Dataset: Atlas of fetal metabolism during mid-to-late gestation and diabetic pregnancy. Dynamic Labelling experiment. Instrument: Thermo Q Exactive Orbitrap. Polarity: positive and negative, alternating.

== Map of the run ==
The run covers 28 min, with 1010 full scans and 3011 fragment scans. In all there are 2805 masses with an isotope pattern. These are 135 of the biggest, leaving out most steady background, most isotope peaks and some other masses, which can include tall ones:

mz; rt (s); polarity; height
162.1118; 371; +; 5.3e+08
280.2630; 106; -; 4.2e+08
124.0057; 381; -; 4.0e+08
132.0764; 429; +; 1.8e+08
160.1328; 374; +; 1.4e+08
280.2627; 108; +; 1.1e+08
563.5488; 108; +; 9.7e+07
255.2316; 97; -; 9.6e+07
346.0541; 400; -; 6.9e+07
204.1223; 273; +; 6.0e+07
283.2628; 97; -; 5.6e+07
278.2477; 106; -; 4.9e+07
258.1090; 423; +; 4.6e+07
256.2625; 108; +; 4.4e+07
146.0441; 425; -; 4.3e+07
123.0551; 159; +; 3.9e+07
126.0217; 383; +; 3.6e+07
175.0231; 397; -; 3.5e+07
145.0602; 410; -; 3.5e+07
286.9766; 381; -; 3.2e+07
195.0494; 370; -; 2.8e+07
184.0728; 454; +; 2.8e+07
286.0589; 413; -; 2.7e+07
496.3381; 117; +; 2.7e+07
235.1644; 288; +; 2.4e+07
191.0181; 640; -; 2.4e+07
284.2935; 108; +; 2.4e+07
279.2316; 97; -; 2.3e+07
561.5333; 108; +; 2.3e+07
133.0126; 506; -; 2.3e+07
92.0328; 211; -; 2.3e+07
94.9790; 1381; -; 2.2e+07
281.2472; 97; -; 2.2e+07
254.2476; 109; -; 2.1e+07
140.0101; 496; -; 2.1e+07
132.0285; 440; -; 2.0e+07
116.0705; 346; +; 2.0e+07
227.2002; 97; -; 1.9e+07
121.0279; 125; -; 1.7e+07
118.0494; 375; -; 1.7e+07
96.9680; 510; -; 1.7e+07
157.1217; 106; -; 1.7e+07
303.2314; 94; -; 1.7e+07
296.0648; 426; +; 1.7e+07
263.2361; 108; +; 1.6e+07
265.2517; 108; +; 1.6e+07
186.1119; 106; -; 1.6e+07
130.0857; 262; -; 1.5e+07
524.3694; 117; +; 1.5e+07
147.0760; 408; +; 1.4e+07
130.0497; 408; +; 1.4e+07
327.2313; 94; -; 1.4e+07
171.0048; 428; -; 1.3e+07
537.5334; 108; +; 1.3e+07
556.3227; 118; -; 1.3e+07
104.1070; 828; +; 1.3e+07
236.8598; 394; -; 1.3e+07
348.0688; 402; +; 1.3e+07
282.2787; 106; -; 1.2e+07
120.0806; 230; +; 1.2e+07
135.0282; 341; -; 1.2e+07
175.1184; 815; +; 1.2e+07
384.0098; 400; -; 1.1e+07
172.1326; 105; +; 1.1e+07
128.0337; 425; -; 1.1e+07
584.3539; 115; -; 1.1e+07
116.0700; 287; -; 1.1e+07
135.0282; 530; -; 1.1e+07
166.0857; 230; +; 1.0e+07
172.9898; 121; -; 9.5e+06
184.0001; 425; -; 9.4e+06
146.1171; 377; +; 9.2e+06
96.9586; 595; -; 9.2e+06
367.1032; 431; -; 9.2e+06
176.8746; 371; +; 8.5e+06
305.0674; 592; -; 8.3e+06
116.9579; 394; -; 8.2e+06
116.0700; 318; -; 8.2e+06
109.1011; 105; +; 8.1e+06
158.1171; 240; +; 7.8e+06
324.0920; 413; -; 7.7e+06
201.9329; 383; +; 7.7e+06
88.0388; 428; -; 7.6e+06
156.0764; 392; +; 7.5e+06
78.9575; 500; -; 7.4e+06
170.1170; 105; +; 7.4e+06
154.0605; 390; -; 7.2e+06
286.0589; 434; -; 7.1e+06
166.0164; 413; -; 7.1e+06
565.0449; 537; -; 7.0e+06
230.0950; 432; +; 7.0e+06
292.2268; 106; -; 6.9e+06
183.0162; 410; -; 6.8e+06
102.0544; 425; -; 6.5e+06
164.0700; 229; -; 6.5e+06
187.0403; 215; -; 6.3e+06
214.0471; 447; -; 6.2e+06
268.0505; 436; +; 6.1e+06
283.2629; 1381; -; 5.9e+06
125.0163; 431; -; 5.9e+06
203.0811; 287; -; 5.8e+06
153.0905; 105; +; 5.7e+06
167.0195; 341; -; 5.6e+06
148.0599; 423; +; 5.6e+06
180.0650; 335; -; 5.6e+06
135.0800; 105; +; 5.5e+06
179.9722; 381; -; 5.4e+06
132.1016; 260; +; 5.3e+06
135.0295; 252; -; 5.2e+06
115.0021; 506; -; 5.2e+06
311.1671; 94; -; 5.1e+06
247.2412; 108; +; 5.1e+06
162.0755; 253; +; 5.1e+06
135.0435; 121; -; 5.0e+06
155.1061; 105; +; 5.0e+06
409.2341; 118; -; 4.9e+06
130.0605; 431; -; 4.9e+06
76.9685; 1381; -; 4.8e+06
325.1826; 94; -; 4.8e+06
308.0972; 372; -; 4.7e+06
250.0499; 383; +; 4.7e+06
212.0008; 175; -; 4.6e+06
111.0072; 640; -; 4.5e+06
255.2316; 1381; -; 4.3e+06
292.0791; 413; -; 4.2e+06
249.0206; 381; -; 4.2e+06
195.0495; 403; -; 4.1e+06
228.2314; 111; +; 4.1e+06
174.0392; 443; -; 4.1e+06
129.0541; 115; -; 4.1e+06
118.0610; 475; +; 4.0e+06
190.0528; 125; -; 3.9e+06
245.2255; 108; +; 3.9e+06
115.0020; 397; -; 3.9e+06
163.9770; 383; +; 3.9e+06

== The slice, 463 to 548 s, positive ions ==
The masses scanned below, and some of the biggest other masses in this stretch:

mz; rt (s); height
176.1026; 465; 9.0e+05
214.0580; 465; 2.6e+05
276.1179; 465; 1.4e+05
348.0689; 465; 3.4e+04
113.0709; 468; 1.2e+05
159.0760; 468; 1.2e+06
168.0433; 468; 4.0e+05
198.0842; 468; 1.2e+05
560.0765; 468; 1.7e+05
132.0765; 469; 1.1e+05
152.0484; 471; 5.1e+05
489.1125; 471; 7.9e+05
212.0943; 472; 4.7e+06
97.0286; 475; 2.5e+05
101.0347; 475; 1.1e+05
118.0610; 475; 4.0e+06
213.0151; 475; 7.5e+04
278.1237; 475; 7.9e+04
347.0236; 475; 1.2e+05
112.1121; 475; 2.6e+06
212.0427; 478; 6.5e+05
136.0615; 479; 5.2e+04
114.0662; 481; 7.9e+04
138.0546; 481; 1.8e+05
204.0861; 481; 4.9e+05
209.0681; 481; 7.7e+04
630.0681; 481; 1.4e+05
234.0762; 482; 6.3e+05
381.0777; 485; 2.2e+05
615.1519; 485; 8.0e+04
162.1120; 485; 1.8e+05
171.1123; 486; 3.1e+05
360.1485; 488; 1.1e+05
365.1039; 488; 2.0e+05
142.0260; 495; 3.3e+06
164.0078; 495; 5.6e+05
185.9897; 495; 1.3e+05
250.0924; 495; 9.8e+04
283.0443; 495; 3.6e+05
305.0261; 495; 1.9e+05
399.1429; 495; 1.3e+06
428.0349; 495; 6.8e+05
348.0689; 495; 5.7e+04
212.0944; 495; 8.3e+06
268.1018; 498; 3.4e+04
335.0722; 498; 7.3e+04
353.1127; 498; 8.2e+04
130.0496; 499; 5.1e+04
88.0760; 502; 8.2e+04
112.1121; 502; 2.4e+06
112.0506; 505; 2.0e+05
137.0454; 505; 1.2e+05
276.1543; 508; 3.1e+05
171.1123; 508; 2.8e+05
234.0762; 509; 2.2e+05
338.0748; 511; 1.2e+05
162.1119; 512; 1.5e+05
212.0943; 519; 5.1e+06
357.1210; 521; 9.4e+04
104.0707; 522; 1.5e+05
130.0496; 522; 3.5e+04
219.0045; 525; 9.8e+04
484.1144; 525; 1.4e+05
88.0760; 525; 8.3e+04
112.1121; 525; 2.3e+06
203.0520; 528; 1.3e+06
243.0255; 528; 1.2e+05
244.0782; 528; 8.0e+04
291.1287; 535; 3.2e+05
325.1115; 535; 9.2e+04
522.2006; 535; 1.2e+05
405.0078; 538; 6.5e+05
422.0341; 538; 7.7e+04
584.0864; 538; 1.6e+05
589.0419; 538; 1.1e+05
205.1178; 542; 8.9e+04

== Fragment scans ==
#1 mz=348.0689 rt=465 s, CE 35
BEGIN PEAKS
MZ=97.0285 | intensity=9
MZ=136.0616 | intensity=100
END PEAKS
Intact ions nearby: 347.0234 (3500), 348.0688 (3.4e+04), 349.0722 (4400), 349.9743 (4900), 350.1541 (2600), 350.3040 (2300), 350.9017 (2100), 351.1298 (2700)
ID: Composition C10H15N5O7P+; not identified further. This scan alone may not settle the call.
Assigned peaks:
97.0285: C5H5O2+
136.0616: C5H6N5+
Candidates for C10H14N5O7P [M+H]+, with the chance of each:
40% adenosine 5'-monophosphate, Nc1ncnc2c1ncn2C1OC(COP(=O)(O)O)C(O)C1O
9% 2'-Adenylic acid, Nc1ncnc2c1ncn2C1OC(CO)C(O)C1OP(=O)(O)O
3% 7-(5-O-phosphono-ribofuranosyl)-7H-purin-2-amine, N=c1nc2ncn(C3OC(COP(=O)(O)O)C(O)C3O)c2c[nH]1
3% 3'-AMP, Nc1ncnc2c1ncn2C1OC(CO)C(OP(=O)(O)O)C1O
45% something else

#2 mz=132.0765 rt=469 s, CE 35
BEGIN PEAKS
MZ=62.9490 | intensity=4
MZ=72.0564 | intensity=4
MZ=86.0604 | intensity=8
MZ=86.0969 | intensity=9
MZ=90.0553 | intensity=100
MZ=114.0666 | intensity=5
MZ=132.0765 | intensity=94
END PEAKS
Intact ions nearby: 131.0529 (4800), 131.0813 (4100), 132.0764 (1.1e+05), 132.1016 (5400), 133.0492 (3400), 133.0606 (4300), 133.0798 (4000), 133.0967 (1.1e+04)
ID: Likely Creatine, CN(CC(=O)O)C(=N)N (C4H9N3O2, [M+H]+). Class: Carboxylic acids and derivatives.
Assigned peaks:
90.0553: C3H8NO2+ (CH2N2 lost)
114.0666: C4H8N3O+ (H2O lost)
132.0765: precursor
Candidates for C4H9N3O2 [M+H]+, with the chance of each:
88% Creatine, CN(CC(=O)O)C(=N)N
12% something else

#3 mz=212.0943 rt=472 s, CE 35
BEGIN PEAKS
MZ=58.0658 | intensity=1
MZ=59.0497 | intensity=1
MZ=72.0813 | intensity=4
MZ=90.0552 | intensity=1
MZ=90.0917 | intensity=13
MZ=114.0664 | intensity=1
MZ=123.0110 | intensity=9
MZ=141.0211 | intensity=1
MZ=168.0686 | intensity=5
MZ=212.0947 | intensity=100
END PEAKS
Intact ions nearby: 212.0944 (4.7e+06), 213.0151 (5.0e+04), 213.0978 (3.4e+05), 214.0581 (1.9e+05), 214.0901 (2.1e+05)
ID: Composition C7H18NO4S+; not identified further.
Assigned peaks:
58.0658: C3H8N+ (C4H10O4S lost)
59.0497: C3H7O+ (C4H11NO3S lost)
72.0813: C4H10N+ (C3H8O4S lost)
90.0552: C3H8NO2+ (C4H10O2S lost)
90.0917: C4H12NO+ (C3H6O3S lost)
123.0110: C3H7O3S+ (C4H11NO lost)
141.0211: C3H9O4S+ (C4H9N lost)
168.0686: C5H14NO3S+ (C2H4O lost)
212.0947: precursor

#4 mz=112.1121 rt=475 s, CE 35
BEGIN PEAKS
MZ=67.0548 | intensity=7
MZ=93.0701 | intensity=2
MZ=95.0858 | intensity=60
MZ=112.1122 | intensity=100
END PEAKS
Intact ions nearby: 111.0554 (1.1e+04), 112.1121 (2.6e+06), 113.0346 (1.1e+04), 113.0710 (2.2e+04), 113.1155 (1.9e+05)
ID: Composition C7H14N+; not identified further.
Assigned peaks:
67.0548: C5H7+ (C2H7N lost)
95.0858: C7H11+ (NH3 lost)
112.1122: precursor

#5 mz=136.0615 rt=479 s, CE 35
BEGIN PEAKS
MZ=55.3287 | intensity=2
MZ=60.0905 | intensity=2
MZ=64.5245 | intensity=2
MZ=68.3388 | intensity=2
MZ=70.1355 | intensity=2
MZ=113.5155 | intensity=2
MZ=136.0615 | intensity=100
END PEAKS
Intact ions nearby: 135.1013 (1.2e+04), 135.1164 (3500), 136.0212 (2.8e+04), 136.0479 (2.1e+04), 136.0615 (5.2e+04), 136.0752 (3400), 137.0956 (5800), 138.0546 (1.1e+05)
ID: Composition C5H6N5+; not identified further. May be an in-source fragment. The spectrum may be mixed.

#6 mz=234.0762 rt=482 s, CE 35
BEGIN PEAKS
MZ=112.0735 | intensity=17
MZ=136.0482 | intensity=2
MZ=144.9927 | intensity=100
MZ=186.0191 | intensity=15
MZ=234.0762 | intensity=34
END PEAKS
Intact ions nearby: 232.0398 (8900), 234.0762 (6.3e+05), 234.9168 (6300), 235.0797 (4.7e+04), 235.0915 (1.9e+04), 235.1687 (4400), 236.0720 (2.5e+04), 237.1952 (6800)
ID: [M+Na]+ of C7H17NO4S; best candidate, uncertain: C[N+](C)(CCO)CCCS(=O)(=O)[O-].
Assigned peaks:
112.0735: C4H11NNaO+ (C3H6O3S lost)
144.9927: C3H6NaO3S+ (C4H11NO lost)
234.0762: precursor
Candidates for C7H17NO4S [M+Na]+, with the chance of each:
53% C[N+](C)(CCO)CCCS(=O)(=O)[O-]
47% something else

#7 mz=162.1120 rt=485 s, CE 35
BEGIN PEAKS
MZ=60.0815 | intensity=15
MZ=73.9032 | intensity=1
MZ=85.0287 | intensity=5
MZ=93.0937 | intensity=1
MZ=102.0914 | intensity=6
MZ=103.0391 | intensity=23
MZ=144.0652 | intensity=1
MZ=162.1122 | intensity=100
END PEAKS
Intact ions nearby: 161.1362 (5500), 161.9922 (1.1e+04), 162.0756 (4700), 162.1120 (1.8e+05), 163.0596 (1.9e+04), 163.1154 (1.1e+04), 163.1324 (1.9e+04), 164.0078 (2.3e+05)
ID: Composition C7H16NO3+; not identified further.
Assigned peaks:
60.0815: C3H10N+ (C4H6O3 lost)
85.0287: C4H5O2+
102.0914: C5H12NO+ (C2H4O2 lost)
103.0391: C4H7O3+ (C3H9N lost)
162.1122: precursor

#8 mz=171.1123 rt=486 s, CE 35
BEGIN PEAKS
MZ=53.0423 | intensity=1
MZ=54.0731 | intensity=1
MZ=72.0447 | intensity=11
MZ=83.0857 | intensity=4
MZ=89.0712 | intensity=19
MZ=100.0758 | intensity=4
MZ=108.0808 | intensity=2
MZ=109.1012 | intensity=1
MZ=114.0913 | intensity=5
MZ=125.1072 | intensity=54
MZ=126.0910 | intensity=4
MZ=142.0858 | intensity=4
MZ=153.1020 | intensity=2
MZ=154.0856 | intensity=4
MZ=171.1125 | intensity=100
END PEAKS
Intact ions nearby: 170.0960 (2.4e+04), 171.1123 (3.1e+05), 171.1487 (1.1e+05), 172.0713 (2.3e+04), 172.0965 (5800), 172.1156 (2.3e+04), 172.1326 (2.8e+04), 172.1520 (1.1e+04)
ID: Composition C8H15N2O2+; not identified further.
Assigned peaks:
72.0447: C3H6NO+ (C5H9NO lost)
83.0857: C6H11+ (C2H4N2O2 lost)
89.0712: C3H9N2O+ (C5H6O lost)
100.0758: C5H10NO+ (C3H5NO lost)
114.0913: C6H12NO+ (C2H3NO lost)
125.1072: C7H13N2+ (CH2O2 lost)
126.0910: C7H12NO+ (CH3NO lost)
142.0858: C7H12NO2+ (CH3N lost)
153.1020: C8H13N2O+ (H2O lost)
154.0856: C8H12NO2+ (NH3 lost)
171.1125: precursor

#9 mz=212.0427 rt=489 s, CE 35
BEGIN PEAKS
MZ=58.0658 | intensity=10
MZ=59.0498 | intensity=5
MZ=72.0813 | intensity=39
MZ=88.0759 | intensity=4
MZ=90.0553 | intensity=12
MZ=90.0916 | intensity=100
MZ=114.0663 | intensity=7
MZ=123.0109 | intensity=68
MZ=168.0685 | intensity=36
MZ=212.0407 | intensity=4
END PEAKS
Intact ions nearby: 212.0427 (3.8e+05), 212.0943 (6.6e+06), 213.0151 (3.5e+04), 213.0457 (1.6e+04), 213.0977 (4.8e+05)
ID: Tentative composition C4H11N3O5P+. The spectrum may be mixed.

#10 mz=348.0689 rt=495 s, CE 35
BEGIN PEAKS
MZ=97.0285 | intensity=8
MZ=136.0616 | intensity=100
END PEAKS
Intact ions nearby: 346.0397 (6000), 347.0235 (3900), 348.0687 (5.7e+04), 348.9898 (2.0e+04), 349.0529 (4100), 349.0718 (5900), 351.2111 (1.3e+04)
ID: Likely formula C10H14N5O7P ([M+H]+, ion C10H15N5O7P+).
Assigned peaks:
97.0285: C5H5O2+
136.0616: C5H6N5+
Candidates for C10H14N5O7P [M+H]+, with the chance of each:
44% adenosine 5'-monophosphate, Nc1ncnc2c1ncn2C1OC(COP(=O)(O)O)C(O)C1O
8% 2'-Adenylic acid, Nc1ncnc2c1ncn2C1OC(CO)C(O)C1OP(=O)(O)O
3% 3'-AMP, Nc1ncnc2c1ncn2C1OC(CO)C(OP(=O)(O)O)C1O
45% something else

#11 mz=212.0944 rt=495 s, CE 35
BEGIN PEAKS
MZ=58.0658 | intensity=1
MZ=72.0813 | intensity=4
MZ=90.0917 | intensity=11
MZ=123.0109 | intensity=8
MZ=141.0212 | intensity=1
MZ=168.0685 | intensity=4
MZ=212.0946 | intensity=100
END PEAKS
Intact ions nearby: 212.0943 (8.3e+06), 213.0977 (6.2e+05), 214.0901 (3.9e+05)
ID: Composition C7H18NO4S+; not identified further.
Assigned peaks:
58.0658: C3H8N+ (C4H10O4S lost)
72.0813: C4H10N+ (C3H8O4S lost)
90.0917: C4H12NO+ (C3H6O3S lost)
123.0109: C3H7O3S+ (C4H11NO lost)
141.0212: C3H9O4S+ (C4H9N lost)
168.0685: C5H14NO3S+ (C2H4O lost)
212.0946: precursor

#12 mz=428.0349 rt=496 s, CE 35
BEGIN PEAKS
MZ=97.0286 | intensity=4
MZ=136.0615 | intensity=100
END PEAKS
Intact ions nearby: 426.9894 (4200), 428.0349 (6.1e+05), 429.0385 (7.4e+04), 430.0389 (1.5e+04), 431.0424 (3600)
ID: [M+H]+ of C10H15N5O10P2; best candidate, uncertain: Adenosine 5'-diphosphate, Nc1ncnc2c1ncn2C1OC(COP(=O)(O)OP(=O)(O)O)C(O)C1O.
Assigned peaks:
97.0286: C5H5O2+
136.0615: C5H6N5+
Candidates for C10H15N5O10P2 [M+H]+, with the chance of each:
69% Adenosine 5'-diphosphate, Nc1ncnc2c1ncn2C1OC(COP(=O)(O)OP(=O)(O)O)C(O)C1O
5% Adenosine 3',5'-diphosphate, Nc1ncnc2c1ncn2C1OC(COP(=O)(O)O)C(OP(=O)(O)O)C1O
26% something else

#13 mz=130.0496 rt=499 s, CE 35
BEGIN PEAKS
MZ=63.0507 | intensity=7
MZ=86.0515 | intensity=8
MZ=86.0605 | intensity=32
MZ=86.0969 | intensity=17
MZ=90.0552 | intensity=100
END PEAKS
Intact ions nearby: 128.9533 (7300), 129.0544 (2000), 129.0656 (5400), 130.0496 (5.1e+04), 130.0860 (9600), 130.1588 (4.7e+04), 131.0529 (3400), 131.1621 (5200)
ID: [M+H-H2O]+ of C5H9NO4; best candidate, uncertain: glutamic acid, NC(CCC(=O)O)C(=O)O. Another ion of the same compound would help confirm this. The spectrum may be mixed.
Assigned peaks:
86.0605: C4H8NO+ (CO2 lost)

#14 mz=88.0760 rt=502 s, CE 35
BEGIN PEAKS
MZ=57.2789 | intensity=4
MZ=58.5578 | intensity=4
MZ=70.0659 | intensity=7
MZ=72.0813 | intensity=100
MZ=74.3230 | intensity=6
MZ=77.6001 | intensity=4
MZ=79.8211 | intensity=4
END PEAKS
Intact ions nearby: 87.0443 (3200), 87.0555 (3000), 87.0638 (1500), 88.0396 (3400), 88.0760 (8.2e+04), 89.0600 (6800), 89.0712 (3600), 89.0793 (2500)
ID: Composition C4H10NO+; not identified further.

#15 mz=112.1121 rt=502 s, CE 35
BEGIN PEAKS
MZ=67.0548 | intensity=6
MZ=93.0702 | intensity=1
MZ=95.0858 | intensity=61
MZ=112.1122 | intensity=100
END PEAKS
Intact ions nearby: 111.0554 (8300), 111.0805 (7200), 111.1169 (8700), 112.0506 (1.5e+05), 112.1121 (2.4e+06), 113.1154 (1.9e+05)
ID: Composition C7H14N+; not identified further.
Assigned peaks:
67.0548: C5H7+ (C2H7N lost)
95.0858: C7H11+ (NH3 lost)
112.1122: precursor

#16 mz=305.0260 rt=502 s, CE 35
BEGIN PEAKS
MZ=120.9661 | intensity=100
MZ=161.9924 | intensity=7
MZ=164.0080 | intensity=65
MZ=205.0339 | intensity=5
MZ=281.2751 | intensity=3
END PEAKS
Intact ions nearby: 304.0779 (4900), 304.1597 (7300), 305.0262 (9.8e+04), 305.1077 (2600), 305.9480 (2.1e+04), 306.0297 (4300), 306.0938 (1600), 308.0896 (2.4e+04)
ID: Composition C4H16N2NaO8P2+; not identified further. Another ion of the same compound would help confirm this. Some main peaks are unassigned, so the spectrum may be mixed.

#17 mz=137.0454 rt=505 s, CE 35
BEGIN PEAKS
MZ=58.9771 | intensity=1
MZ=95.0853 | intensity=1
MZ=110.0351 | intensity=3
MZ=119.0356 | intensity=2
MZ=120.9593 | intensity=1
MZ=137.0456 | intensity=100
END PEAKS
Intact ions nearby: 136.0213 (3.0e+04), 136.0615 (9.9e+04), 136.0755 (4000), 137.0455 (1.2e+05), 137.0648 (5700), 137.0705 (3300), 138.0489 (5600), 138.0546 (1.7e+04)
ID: Likely formula C5H4N4O ([M+H]+, ion C5H5N4O+).
Assigned peaks:
110.0351: C4H4N3O+ (HCN lost)
119.0356: C5H3N4+ (H2O lost)
137.0456: precursor
Candidates for C5H4N4O [M+H]+, with the chance of each:
44% Allopurinol, Oc1ncnc2n[nH]cc12
10% Hypoxanthine, Oc1ncnc2nc[nH]c12
46% something else

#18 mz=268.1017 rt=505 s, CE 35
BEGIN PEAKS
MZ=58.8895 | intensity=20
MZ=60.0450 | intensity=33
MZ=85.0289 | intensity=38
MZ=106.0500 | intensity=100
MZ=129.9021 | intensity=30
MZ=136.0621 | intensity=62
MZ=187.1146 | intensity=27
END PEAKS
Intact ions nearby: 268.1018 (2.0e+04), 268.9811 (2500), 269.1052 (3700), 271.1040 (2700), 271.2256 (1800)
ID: Likely formula C10H13N5O4 ([M+H]+, ion C10H14N5O4+).
Assigned peaks:
60.0450: C2H6NO+
85.0289: C4H5O2+ (C6H9N5O2 lost)
106.0500: C3H8NO3+ (C7H6N4O lost)
136.0621: C5H6N5+ (C5H8O4 lost)
Candidates for C10H13N5O4 [M+H]+, with the chance of each:
17% Adenosine, Nc1ncnc2c1ncn2C1OC(CO)C(O)C1O
5% 2-(hydroxymethyl)-5-(2-imino-1H-purin-9-yl)oxolane-3,4-diol, N=c1nc2c(c[nH]1)ncn2C1OC(CO)C(O)C1O
78% something else

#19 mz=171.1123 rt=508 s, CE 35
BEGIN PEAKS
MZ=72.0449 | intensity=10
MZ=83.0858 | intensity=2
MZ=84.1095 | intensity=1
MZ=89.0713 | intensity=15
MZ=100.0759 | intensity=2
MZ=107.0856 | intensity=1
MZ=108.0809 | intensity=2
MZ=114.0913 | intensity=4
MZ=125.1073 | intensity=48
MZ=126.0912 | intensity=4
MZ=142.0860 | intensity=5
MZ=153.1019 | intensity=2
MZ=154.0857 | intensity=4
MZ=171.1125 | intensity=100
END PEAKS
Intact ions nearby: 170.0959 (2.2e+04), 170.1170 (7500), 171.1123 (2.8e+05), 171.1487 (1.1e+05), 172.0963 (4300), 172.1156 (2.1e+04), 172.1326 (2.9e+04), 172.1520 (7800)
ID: Composition C8H15N2O2+; not identified further.
Assigned peaks:
72.0449: C3H6NO+ (C5H9NO lost)
83.0858: C6H11+ (C2H4N2O2 lost)
89.0713: C3H9N2O+ (C5H6O lost)
100.0759: C5H10NO+ (C3H5NO lost)
108.0809: C7H10N+ (CH5NO2 lost)
114.0913: C6H12NO+ (C2H3NO lost)
125.1073: C7H13N2+ (CH2O2 lost)
126.0912: C7H12NO+ (CH3NO lost)
142.0860: C7H12NO2+ (CH3N lost)
154.0857: C8H12NO2+ (NH3 lost)
171.1125: precursor

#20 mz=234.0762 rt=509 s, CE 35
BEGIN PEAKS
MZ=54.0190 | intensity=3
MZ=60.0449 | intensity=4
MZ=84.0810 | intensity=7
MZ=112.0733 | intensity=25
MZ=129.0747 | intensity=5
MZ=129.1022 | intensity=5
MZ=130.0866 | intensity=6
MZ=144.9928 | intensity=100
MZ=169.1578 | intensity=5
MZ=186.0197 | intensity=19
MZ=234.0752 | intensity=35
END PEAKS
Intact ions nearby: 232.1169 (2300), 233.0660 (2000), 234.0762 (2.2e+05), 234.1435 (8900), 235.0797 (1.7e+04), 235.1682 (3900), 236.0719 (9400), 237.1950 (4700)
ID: [M+Na]+ of C7H17NO4S; best candidate, uncertain: C[N+](C)(CCO)CCCS(=O)(=O)[O-].
Assigned peaks:
60.0449: C2H6NO+ (C5H11NaO3S lost)
84.0810: C5H10N+
112.0733: C4H11NNaO+ (C3H6O3S lost)
130.0866: C6H12NO2+
144.9928: C3H6NaO3S+ (C4H11NO lost)
234.0752: precursor
Candidates for C7H17NO4S [M+Na]+, with the chance of each:
51% C[N+](C)(CCO)CCCS(=O)(=O)[O-]
49% something else

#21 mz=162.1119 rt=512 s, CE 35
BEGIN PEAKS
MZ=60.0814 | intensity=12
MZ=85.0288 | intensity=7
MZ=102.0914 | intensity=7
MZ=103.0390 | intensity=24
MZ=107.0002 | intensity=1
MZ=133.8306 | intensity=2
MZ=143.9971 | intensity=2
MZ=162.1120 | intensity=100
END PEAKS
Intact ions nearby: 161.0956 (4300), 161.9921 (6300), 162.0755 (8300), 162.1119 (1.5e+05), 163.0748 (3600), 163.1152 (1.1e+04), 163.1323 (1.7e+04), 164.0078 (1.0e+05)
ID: Composition C7H16NO3+; not identified further.
Assigned peaks:
60.0814: C3H10N+ (C4H6O3 lost)
85.0288: C4H5O2+
102.0914: C5H12NO+ (C2H4O2 lost)
103.0390: C4H7O3+ (C3H9N lost)
162.1120: precursor

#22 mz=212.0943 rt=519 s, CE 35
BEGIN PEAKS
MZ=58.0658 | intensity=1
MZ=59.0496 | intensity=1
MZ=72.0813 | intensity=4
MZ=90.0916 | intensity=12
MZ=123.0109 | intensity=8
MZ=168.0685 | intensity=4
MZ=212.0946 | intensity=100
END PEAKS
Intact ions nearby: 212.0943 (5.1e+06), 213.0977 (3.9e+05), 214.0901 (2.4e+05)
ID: Composition C7H18NO4S+; not identified further. Class: Organic sulfonic acids and derivatives.
Assigned peaks:
58.0658: C3H8N+ (C4H10O4S lost)
59.0496: C3H7O+ (C4H11NO3S lost)
72.0813: C4H10N+ (C3H8O4S lost)
90.0916: C4H12NO+ (C3H6O3S lost)
123.0109: C3H7O3S+ (C4H11NO lost)
168.0685: C5H14NO3S+ (C2H4O lost)
212.0946: precursor

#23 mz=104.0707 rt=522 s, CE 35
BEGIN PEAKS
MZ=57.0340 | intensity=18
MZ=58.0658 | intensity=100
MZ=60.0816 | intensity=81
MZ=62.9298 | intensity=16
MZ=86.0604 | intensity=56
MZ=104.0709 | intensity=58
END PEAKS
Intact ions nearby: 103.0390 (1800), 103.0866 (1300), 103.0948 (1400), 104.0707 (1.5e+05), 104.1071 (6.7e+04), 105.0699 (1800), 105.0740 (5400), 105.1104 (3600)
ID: Likely formula C4H9NO2 ([M+H]+, ion C4H10NO2+).
Assigned peaks:
57.0340: C3H5O+ (CH5NO lost)
58.0658: C3H8N+ (CH2O2 lost)
60.0816: C3H10N+ (CO2 lost)
86.0604: C4H8NO+ (H2O lost)
104.0709: precursor
Candidates for C4H9NO2 [M+H]+, with the chance of each:
24% 3-aminoisobutanoic acid, CC(CN)C(=O)O
76% something else

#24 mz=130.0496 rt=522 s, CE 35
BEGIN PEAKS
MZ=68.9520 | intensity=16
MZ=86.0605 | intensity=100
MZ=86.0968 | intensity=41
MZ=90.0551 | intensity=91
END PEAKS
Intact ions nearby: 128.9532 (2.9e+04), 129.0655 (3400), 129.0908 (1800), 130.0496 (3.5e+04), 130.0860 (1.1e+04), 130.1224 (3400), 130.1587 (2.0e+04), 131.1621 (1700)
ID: Composition C5H8NO3+; not identified further. This scan alone may not settle the call. The spectrum may be mixed.
Assigned peaks:
86.0605: C4H8NO+ (CO2 lost)

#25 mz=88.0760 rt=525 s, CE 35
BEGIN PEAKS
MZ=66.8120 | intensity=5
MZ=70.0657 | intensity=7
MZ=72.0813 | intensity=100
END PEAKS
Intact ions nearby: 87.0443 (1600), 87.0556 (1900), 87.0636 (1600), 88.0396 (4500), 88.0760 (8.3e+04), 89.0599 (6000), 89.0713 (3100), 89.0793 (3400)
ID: Composition C4H10NO+; not identified further.

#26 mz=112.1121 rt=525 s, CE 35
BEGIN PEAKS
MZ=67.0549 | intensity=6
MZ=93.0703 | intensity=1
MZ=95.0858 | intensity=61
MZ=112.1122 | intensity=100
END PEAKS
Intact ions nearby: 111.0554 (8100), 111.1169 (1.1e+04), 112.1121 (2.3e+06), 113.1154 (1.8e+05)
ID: Composition C7H14N+; not identified further.
Assigned peaks:
67.0549: C5H7+ (C2H7N lost)
95.0858: C7H11+ (NH3 lost)
112.1122: precursor

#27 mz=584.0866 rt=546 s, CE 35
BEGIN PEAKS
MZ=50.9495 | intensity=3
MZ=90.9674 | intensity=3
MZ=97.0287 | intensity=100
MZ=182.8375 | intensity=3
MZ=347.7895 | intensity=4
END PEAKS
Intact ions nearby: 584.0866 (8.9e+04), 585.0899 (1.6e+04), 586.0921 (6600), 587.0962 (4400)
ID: Tentative composition C15H28N3O17P2+.
Assigned peaks:
97.0287: C5H5O2+
Candidates for C15H24N2O17P2 [M+NH4]+, with the chance of each:
12% O=c1ccn(C2OC(COP(=O)(O)OP(=O)(O)OC3OC(C(O)CO)C(O)C3O)C(O)C2O)c(=O)[nH]1
9% Uridine diphosphate glucose, O=c1nc(O)ccn1C1OC(COP(=O)(O)OP(=O)(O)OC2OC(CO)C(O)C(O)C2O)C(O)C1O
8% O=c1ccn(C2OC(COP(=O)(OC3OC(CO)C(O)C(O)C3O)OP(=O)(O)O)C(O)C2O)c(=O)[nH]1
6% O=c1ccn(C2OC(COP(=O)(O)OP(=O)(O)OCC3(O)OC(CO)C(O)C3O)C(O)C2O)c(=O)[nH]1
4% O=c1ccn(C2OC(C(OP(=O)(O)OP(=O)(O)O)C3OC(CO)C(O)C(O)C3O)C(O)C2O)c(=O)[nH]1
61% something else

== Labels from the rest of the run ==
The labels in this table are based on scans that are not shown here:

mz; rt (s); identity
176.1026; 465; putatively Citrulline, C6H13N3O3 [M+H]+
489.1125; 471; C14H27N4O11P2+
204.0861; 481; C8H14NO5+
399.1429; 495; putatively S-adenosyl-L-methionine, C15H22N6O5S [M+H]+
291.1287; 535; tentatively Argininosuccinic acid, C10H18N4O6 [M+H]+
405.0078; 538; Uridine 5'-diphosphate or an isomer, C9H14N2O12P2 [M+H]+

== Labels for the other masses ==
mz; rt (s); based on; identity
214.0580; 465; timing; probably [M+K]+ of the molecule that gives 176.1026 (putatively Citrulline)
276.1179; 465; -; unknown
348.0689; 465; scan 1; probably C10H15N5O7P+
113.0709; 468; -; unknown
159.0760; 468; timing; probably [M+H-NH3]+ of the molecule that gives 176.1026 (putatively Citrulline)
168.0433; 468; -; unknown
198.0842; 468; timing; probably [M+Na]+ of the molecule that gives 176.1026 (putatively Citrulline)
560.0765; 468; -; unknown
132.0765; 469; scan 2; likely Creatine, C4H9N3O2 [M+H]+
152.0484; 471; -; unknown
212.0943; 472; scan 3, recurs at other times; C7H18NO4S+ (perhaps background, or a peak's tail)
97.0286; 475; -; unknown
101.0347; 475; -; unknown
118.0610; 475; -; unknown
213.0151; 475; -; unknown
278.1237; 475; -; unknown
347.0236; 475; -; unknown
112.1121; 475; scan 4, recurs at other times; C7H14N+ (perhaps background, or a peak's tail)
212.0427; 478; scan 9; tentatively C4H11N3O5P+ (the spectrum may be mixed)
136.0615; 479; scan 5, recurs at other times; probably C5H6N5+ (the spectrum may be mixed) (perhaps background, or a peak's tail)
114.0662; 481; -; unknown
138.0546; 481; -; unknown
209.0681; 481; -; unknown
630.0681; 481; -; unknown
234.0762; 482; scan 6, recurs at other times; tentatively C[N+](C)(CCO)CCCS(=O)(=O)[O-], C7H17NO4S [M+Na]+, usually a lab contaminant (perhaps background, or a peak's tail)
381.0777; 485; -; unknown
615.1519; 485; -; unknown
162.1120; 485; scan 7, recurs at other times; C7H16NO3+ (perhaps background, or a peak's tail)
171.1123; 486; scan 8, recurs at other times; C8H15N2O2+ (perhaps background, or a peak's tail)
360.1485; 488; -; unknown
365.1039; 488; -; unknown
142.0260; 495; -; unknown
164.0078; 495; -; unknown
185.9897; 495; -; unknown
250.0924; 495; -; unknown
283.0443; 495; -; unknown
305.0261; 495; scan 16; probably C4H16N2NaO8P2+ (the spectrum may be mixed)
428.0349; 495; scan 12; tentatively Adenosine 5'-diphosphate, C10H15N5O10P2 [M+H]+
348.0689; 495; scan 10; probably C10H14N5O7P [M+H]+
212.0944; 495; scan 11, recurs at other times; C7H18NO4S+ (perhaps background, or a peak's tail)
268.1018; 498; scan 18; probably C10H13N5O4 [M+H]+
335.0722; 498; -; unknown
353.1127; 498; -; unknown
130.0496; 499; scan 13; tentatively glutamic acid, C5H9NO4 [M+H-H2O]+ (the spectrum may be mixed)
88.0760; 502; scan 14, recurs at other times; probably C4H10NO+ (perhaps background, or a peak's tail)
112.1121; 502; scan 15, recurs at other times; C7H14N+ (perhaps background, or a peak's tail)
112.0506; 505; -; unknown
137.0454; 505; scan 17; probably C5H4N4O [M+H]+
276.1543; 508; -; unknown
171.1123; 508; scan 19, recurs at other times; C8H15N2O2+ (perhaps background, or a peak's tail)
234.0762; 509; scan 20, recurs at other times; tentatively C[N+](C)(CCO)CCCS(=O)(=O)[O-], C7H17NO4S [M+Na]+, usually a lab contaminant (perhaps background, or a peak's tail)
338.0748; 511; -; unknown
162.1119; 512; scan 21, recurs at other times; C7H16NO3+ (perhaps background, or a peak's tail)
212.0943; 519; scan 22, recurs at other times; C7H18NO4S+ (perhaps background, or a peak's tail)
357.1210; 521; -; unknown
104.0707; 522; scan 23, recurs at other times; probably C4H9NO2 [M+H]+ (perhaps background, or a peak's tail)
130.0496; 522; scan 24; probably C5H8NO3+ (the spectrum may be mixed)
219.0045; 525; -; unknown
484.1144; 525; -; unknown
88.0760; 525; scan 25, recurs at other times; probably C4H10NO+ (perhaps background, or a peak's tail)
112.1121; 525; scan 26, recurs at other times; C7H14N+ (perhaps background, or a peak's tail)
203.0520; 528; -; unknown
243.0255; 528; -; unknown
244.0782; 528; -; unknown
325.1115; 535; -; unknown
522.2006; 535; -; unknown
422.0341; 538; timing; probably [M+NH4]+ of the molecule that gives 405.0078 (Uridine 5'-diphosphate or an isomer)
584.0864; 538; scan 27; tentatively C15H28N3O17P2+
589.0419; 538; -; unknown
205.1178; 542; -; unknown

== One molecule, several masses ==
- At 465 s, 4 masses probably come from one molecule, putatively Citrulline (C6H13N3O3): 176.1026 [M+H]+, 198.0842 [M+Na]+, 214.0580 [M+K]+ and 159.0760 [M+H-NH3]+.
- At 538 s, 2 masses probably come from one molecule, Uridine 5'-diphosphate or an isomer (C9H14N2O12P2): 405.0078 [M+H]+ and 422.0341 [M+NH4]+.